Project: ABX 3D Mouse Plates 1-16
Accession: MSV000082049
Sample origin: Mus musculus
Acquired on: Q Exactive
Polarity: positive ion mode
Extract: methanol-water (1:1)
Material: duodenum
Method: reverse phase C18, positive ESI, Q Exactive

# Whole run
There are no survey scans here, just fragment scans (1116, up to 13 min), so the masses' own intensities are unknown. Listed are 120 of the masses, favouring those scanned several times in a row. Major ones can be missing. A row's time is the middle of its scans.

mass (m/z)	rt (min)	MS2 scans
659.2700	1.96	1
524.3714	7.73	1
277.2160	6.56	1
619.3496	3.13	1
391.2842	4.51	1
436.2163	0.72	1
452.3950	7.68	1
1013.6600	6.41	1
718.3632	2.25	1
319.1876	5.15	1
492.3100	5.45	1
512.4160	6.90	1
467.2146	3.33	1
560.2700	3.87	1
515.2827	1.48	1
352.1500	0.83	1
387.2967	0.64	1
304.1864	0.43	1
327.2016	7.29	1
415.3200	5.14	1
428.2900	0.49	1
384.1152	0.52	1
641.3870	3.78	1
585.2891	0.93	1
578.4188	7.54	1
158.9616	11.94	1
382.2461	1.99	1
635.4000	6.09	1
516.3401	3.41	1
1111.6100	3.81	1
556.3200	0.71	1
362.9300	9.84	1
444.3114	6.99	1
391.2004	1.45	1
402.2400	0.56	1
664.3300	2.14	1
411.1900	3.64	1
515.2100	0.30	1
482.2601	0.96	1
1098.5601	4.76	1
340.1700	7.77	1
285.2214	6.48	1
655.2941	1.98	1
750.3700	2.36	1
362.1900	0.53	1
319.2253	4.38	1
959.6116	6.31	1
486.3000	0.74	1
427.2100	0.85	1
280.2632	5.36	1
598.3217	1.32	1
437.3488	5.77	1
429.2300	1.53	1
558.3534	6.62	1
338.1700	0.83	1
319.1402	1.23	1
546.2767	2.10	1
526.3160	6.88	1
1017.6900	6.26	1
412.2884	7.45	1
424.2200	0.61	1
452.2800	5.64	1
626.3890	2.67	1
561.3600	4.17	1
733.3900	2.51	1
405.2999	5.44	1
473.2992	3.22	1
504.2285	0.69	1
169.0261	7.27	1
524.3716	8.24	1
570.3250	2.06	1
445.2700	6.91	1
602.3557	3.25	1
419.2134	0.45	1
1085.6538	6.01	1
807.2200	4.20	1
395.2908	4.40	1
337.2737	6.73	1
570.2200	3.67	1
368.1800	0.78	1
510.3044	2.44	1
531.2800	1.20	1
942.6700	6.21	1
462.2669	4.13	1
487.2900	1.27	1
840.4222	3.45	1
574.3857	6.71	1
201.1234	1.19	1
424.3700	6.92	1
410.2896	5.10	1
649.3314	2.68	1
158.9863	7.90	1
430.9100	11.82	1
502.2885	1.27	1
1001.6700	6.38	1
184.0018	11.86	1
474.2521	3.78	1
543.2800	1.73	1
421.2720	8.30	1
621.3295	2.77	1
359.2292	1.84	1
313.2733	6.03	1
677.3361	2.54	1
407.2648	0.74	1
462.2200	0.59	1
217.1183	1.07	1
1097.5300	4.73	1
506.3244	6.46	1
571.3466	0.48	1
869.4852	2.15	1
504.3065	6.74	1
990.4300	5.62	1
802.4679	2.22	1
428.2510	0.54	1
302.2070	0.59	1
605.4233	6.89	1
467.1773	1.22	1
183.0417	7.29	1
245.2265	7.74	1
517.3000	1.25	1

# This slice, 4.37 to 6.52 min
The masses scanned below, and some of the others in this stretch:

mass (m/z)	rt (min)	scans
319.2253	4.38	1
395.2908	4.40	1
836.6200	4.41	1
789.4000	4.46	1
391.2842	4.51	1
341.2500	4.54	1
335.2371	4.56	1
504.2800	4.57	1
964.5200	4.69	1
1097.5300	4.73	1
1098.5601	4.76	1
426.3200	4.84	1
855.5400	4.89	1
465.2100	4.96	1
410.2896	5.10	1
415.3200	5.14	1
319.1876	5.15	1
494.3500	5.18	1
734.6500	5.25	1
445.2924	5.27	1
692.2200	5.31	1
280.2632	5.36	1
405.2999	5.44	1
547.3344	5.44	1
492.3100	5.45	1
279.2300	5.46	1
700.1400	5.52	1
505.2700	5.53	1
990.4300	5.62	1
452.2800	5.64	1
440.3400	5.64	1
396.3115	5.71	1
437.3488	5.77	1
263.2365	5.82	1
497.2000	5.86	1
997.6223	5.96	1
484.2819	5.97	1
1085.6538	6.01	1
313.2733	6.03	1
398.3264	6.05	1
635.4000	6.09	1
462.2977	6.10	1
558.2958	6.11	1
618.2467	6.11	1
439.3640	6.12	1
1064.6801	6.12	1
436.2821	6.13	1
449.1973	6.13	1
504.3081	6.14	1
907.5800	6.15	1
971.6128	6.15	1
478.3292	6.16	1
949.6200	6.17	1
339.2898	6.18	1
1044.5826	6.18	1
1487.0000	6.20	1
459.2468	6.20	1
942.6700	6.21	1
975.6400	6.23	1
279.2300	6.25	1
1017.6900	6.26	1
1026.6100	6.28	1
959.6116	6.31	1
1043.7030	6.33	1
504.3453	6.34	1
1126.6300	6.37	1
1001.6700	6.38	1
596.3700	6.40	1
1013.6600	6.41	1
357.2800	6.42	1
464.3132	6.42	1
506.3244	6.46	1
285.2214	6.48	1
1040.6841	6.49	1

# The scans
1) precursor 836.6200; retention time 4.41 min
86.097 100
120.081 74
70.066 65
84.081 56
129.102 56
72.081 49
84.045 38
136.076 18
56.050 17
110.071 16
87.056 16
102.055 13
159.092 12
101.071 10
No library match. Formula: undetermined. Fragments with one fitting formula: 159.092 C10H11N2+, 120.081 C8H10N+, 110.071 C5H8N3+, 102.055 C4H8NO2+, 101.071 C4H9N2O+, 87.056 C3H7N2O+, 86.097 C5H12N+, 84.081 C5H10N+, 84.045 C4H6NO+, 72.081 C4H10N+, 70.066 C4H8N+, 56.050 C3H6N+.

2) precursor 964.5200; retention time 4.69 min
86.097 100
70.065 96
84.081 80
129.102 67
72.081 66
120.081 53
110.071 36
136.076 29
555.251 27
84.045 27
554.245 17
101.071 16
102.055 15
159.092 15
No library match. Formula: undetermined. Fragments with one fitting formula: 159.092 C10H11N2+, 136.076 C8H10NO+, 120.081 C8H10N+, 110.071 C5H8N3+, 102.055 C4H8NO2+, 101.071 C4H9N2O+, 86.097 C5H12N+, 84.081 C5H10N+, 84.045 C4H6NO+, 72.081 C4H10N+, 70.065 C4H8N+.

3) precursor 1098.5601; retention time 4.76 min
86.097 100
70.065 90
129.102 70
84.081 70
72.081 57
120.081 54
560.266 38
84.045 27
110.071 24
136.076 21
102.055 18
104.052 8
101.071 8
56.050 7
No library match. Formula: undetermined. Fragments with one fitting formula: 136.076 C8H10NO+, 120.081 C8H10N+, 110.071 C5H8N3+, 102.055 C4H8NO2+, 101.071 C4H9N2O+, 86.097 C5H12N+, 84.081 C5H10N+, 84.045 C4H6NO+, 72.081 C4H10N+, 70.065 C4H8N+, 56.050 C3H6N+.

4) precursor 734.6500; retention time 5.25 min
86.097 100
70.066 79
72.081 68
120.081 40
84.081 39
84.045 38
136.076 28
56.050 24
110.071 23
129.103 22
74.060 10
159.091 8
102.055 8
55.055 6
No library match. Formula: undetermined. Fragments with one fitting formula: 159.091 C10H11N2+, 136.076 C8H10NO+, 120.081 C8H10N+, 110.071 C5H8N3+, 102.055 C4H8NO2+, 86.097 C5H12N+, 84.081 C5H10N+, 84.045 C4H6NO+, 74.060 C3H8NO+, 72.081 C4H10N+, 70.066 C4H8N+, 56.050 C3H6N+, 55.055 C4H7+.

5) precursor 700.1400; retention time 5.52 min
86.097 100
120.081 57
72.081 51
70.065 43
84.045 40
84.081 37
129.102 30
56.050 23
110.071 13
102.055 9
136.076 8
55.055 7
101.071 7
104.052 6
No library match. Formula: undetermined. Fragments with one fitting formula: 136.076 C8H10NO+, 120.081 C8H10N+, 110.071 C5H8N3+, 102.055 C4H8NO2+, 101.071 C4H9N2O+, 86.097 C5H12N+, 84.081 C5H10N+, 84.045 C4H6NO+, 72.081 C4H10N+, 70.065 C4H8N+, 56.050 C3H6N+, 55.055 C4H7+.

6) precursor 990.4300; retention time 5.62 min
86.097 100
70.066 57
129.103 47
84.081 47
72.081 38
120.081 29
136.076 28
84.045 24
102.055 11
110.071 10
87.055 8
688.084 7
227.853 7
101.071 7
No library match. Formula: undetermined. Fragments with one fitting formula: 136.076 C8H10NO+, 120.081 C8H10N+, 110.071 C5H8N3+, 102.055 C4H8NO2+, 101.071 C4H9N2O+, 87.055 C3H7N2O+, 86.097 C5H12N+, 84.081 C5H10N+, 84.045 C4H6NO+, 72.081 C4H10N+, 70.066 C4H8N+.

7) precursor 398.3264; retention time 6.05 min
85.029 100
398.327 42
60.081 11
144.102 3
Fragments are those of a acylcarnitine. Mass fits CAR 16:1, C23H43NO4, as [M+H]+.
Peak formulas, by exact mass: 60.081 = C3H10N+ | 85.029 = C4H5O2+ | 398.327 = C23H44NO4+ precursor

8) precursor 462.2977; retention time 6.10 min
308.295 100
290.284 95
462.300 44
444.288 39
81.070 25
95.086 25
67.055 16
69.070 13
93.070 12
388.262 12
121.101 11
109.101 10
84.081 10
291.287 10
Probably LPE O-18:3, C23H44NO6P, as [M+H]+. Confidence 0.85.
Peak formulas, by exact mass: 67.055 = C5H7+ | 69.070 = C5H9+ | 81.070 = C6H9+ | 84.081 = C5H10N+ | 93.070 = C7H9+ | 95.086 = C7H11+ | 109.101 = C8H13+ | 121.101 = C9H13+ | 290.284 = C20H36N+ | 308.295 = C20H38NO+ | 388.262 = C20H39NO4P+ (C3H6O2 lost) | 444.288 = C23H43NO5P+ (H2O lost) | 462.300 = C23H45NO6P+ precursor

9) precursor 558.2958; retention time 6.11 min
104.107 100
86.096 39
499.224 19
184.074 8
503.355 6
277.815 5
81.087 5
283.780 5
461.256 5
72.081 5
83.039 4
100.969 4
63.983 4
Tentatively the lipid LPC 18:2 (C26H50NO7P, [M+K]+). Confidence 0.57.
Peak formulas, by exact mass: 72.081 = C4H10N+ | 86.096 = C5H12N+ | 104.107 = C5H14NO+ | 499.224 = C23H41KO7P+ (C3H9N lost)

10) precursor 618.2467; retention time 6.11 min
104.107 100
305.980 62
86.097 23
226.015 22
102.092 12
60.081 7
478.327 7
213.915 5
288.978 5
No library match. Formula: undetermined. Fragments with one fitting formula: 104.107 C5H14NO+, 102.092 C5H12NO+, 86.097 C5H12N+, 60.081 C3H10N+.

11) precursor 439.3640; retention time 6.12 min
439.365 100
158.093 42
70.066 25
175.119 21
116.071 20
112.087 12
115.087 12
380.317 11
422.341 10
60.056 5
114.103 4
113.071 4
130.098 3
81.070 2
Tentatively the lipid FA 18:1 amide of arginine (C24H46N4O3, [M+H]+). Confidence 0.53.
Peak formulas, by exact mass: 70.066 = C4H8N+ | 81.070 = C6H9+ | 112.087 = C5H10N3+ | 113.071 = C5H9N2O+ | 114.103 = C5H12N3+ | 115.087 = C5H11N2O+ | 116.071 = C5H10NO2+ | 130.098 = C5H12N3O+ | 158.093 = C6H12N3O2+ | 175.119 = C6H15N4O2+ | 380.317 = C23H42NO3+ (CH5N3 lost) | 439.365 = C24H47N4O3+ precursor

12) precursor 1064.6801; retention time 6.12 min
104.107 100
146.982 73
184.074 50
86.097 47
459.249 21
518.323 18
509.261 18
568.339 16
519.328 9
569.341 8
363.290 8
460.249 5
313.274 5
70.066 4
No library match. Formula: undetermined. Fragments with one fitting formula: 104.107 C5H14NO+, 86.097 C5H12N+.

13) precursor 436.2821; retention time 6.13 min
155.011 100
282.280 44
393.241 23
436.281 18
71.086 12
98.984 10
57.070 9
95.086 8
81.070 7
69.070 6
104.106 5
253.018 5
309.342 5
Elutes with scan 7, and the two masses fit one molecule, C23H43NO4, as [M+H]+ there and [M+K]+ here. Without that clue: Probably LPE 16:0, C21H44NO7P, as [M+H-H2O]+. Confidence 0.72.
Peak formulas, by exact mass: 57.070 = C4H9+ | 69.070 = C5H9+ | 71.086 = C5H11+ | 81.070 = C6H9+ | 95.086 = C7H11+ | 98.984 = H4O4P+ | 104.106 = C5H14NO+ | 155.011 = C3H8O5P+ | 282.280 = C18H36NO+ | 393.241 = C19H38O6P+ (C2H5N lost) | 436.281 = C21H43NO6P+ precursor

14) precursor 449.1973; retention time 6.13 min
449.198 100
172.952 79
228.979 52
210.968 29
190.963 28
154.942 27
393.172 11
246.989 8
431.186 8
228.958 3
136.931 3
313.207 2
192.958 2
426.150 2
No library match. Tentative formulas, best first: C22H34NaO6S+ 0.11.

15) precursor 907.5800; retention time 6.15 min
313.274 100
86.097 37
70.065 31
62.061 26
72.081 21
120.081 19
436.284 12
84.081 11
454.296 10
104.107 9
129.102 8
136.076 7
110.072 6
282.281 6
Best ion formula, uncertain: C42H89N2O14P2+. Confidence 0.59.
Peak formulas, by exact mass: 62.061 = C2H8NO+ | 70.065 = C4H8N+ | 72.081 = C4H10N+ | 84.081 = C5H10N+ | 86.097 = C5H12N+ | 104.107 = C5H14NO+ | 120.081 = C8H10N+ | 136.076 = C8H10NO+ | 313.274 = C19H37O3+ | 454.296 = C28H40NO4+

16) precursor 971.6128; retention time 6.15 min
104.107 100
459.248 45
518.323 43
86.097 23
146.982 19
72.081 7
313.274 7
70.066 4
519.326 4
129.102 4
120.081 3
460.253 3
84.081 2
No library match. Formula: undetermined. Fragments with one fitting formula: 104.107 C5H14NO+, 86.097 C5H12N+, 72.081 C4H10N+.

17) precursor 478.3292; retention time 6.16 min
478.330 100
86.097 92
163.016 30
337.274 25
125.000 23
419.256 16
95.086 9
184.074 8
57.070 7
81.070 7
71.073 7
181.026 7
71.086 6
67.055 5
Probably LPC 16:0, C24H50NO7P, as [M+H-H2O]+. Confidence 0.80.
Peak formulas, by exact mass: 57.070 = C4H9+ | 67.055 = C5H7+ | 71.086 = C5H11+ | 81.070 = C6H9+ | 86.097 = C5H12N+ | 95.086 = C7H11+ | 125.000 = C2H6O4P+ | 163.016 = C5H8O4P+ | 181.026 = C5H10O5P+ | 184.074 = C5H15NO4P+ | 337.274 = C21H37O3+ | 419.256 = C21H40O6P+ (C3H9N lost) | 478.330 = C24H49NO6P+ precursor

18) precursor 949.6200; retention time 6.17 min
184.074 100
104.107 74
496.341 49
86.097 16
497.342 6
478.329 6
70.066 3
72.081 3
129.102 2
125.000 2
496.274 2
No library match. Formula: undetermined. Fragments with one fitting formula: 104.107 C5H14NO+, 86.097 C5H12N+.

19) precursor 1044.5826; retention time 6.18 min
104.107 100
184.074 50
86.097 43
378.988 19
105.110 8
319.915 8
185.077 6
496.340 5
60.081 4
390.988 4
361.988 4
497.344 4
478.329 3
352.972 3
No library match. Formula: undetermined. Fragments with one fitting formula: 104.107 C5H14NO+, 86.097 C5H12N+.

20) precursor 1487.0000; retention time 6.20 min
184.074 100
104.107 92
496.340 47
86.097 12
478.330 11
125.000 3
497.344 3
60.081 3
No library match. Formula: undetermined. Fragments with one fitting formula: 104.107 C5H14NO+, 86.097 C5H12N+.

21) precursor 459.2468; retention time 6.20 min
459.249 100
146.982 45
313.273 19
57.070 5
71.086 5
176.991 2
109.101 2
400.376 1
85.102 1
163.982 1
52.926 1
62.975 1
Best ion formula, uncertain: C21H41NaO7P+. Confidence 0.59. Likely class: Glycerophospholipids.
Possible structures for C21H41O7P [M+Na]+ (probability): CCCCCCCCCCCCCCCC(=O)OCC(O)COP1(=O)OCCO1 (in silico): 0.12 | other: 0.88
Peak formulas, by exact mass: 57.070 = C4H9+ | 71.086 = C5H11+ | 146.982 = C2H5NaO4P+ | 313.273 = C19H37O3+ | 459.249 = C21H41NaO7P+ precursor

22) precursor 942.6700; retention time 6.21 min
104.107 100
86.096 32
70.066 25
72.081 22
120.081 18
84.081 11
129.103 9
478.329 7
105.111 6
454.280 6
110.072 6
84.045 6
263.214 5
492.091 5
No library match. Formula: undetermined. Fragments with one fitting formula: 120.081 C8H10N+, 104.107 C5H14NO+, 86.096 C5H12N+, 84.081 C5H10N+, 84.045 C4H6NO+, 72.081 C4H10N+, 70.066 C4H8N+.

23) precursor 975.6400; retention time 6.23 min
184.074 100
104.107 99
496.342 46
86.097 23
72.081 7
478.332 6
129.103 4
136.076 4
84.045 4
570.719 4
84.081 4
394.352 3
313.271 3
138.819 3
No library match. Formula: undetermined. Fragments with one fitting formula: 104.107 C5H14NO+, 86.097 C5H12N+, 72.081 C4H10N+.

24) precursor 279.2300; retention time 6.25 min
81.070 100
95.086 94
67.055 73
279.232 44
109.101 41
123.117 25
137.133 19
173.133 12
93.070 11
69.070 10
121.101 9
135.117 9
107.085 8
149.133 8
Best ion formula, uncertain: C16H32NaO2+. May be an in-source fragment. Confidence 0.71.
Peak formulas, by exact mass: 67.055 = C5H7+ | 69.070 = C5H9+ | 81.070 = C6H9+ | 93.070 = C7H9+ | 95.086 = C7H11+ | 107.085 = C8H11+ | 109.101 = C8H13+ | 121.101 = C9H13+ | 123.117 = C9H15+ | 135.117 = C10H15+ | 137.133 = C10H17+ | 149.133 = C11H17+ | 279.232 = C16H32NaO2+ precursor

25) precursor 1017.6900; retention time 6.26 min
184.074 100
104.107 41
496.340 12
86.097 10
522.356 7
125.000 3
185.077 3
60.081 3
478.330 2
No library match. Formula: undetermined. Fragments with one fitting formula: 104.107 C5H14NO+, 86.097 C5H12N+.

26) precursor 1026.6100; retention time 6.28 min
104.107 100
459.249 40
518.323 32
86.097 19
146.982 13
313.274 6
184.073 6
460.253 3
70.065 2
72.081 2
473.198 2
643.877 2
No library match. Formula: undetermined. Fragments with one fitting formula: 104.107 C5H14NO+, 86.097 C5H12N+.

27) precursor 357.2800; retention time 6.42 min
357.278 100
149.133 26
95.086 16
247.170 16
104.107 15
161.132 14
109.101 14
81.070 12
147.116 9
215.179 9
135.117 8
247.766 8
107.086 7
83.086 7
Best ion formula, uncertain: C24H37O2+. Confidence 0.78.
Peak formulas, by exact mass: 81.070 = C6H9+ | 83.086 = C6H11+ | 95.086 = C7H11+ | 107.086 = C8H11+ | 109.101 = C8H13+ | 135.117 = C10H15+ | 147.116 = C11H15+ | 149.133 = C11H17+ | 161.132 = C12H17+ | 215.179 = C16H23+ | 247.170 = C16H23O2+ | 357.278 = C24H37O2+ precursor

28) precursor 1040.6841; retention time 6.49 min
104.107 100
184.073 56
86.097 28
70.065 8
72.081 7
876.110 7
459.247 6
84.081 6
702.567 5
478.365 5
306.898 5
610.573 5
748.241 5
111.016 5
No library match. Formula: undetermined. Fragments with one fitting formula: 104.107 C5H14NO+, 86.097 C5H12N+, 84.081 C5H10N+, 72.081 C4H10N+, 70.065 C4H8N+.

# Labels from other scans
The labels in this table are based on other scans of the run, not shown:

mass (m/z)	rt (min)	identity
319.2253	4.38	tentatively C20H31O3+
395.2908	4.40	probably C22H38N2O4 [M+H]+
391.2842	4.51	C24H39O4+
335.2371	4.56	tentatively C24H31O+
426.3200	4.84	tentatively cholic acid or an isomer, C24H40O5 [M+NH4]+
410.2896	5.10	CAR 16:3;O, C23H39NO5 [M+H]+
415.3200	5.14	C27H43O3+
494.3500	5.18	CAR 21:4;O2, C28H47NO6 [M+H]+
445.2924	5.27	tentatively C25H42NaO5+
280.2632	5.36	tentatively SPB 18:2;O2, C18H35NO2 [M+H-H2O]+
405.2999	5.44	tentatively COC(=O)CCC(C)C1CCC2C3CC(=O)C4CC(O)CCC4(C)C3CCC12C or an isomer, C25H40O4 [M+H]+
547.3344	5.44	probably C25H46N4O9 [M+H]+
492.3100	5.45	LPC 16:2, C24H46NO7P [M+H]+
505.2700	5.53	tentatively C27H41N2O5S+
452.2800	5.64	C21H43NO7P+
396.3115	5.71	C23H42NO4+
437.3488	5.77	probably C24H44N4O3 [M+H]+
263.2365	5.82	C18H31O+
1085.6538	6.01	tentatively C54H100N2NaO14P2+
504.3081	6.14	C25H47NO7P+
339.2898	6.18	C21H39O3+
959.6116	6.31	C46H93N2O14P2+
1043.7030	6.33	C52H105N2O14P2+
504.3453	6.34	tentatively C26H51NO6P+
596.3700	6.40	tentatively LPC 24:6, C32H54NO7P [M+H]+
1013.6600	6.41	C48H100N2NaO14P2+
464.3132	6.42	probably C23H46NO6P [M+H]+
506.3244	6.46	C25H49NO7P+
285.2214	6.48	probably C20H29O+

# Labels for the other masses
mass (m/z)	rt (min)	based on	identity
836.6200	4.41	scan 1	unknown
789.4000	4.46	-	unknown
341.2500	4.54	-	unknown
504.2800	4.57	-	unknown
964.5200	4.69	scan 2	unknown
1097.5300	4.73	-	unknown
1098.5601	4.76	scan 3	unknown
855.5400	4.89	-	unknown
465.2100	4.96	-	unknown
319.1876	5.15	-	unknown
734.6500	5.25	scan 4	unknown
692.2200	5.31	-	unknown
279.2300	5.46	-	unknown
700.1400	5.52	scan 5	unknown
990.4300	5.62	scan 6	unknown
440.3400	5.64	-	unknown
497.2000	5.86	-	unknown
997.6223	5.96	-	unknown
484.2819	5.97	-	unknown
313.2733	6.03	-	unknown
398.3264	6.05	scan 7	CAR 16:1, C23H43NO4 [M+H]+
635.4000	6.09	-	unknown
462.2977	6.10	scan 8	likely LPE O-18:3, C23H44NO6P [M+H]+
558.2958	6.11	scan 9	tentatively LPC 18:2, C26H50NO7P [M+K]+
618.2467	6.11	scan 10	unknown
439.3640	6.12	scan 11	tentatively FA 18:1 amide of arginine, C24H46N4O3 [M+H]+
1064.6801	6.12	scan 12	unknown
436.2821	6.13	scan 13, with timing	likely LPE 16:0, C21H44NO7P [M+H-H2O]+, though it may just be [M+K]+ of the molecule that gives 398.3264 (CAR 16:1)
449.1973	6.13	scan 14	unknown
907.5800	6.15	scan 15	tentatively C42H89N2O14P2+
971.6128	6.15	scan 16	unknown
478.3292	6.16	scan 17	likely LPC 16:0, C24H50NO7P [M+H-H2O]+
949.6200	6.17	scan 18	unknown
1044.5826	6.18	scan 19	unknown
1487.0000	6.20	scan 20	unknown
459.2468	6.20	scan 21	tentatively C21H41NaO7P+
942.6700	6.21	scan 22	unknown
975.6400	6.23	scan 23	unknown
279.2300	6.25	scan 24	tentatively C16H32NaO2+
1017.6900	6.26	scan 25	unknown
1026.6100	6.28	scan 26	unknown
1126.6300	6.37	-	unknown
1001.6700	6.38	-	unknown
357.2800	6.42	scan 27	tentatively C24H37O2+
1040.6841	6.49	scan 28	unknown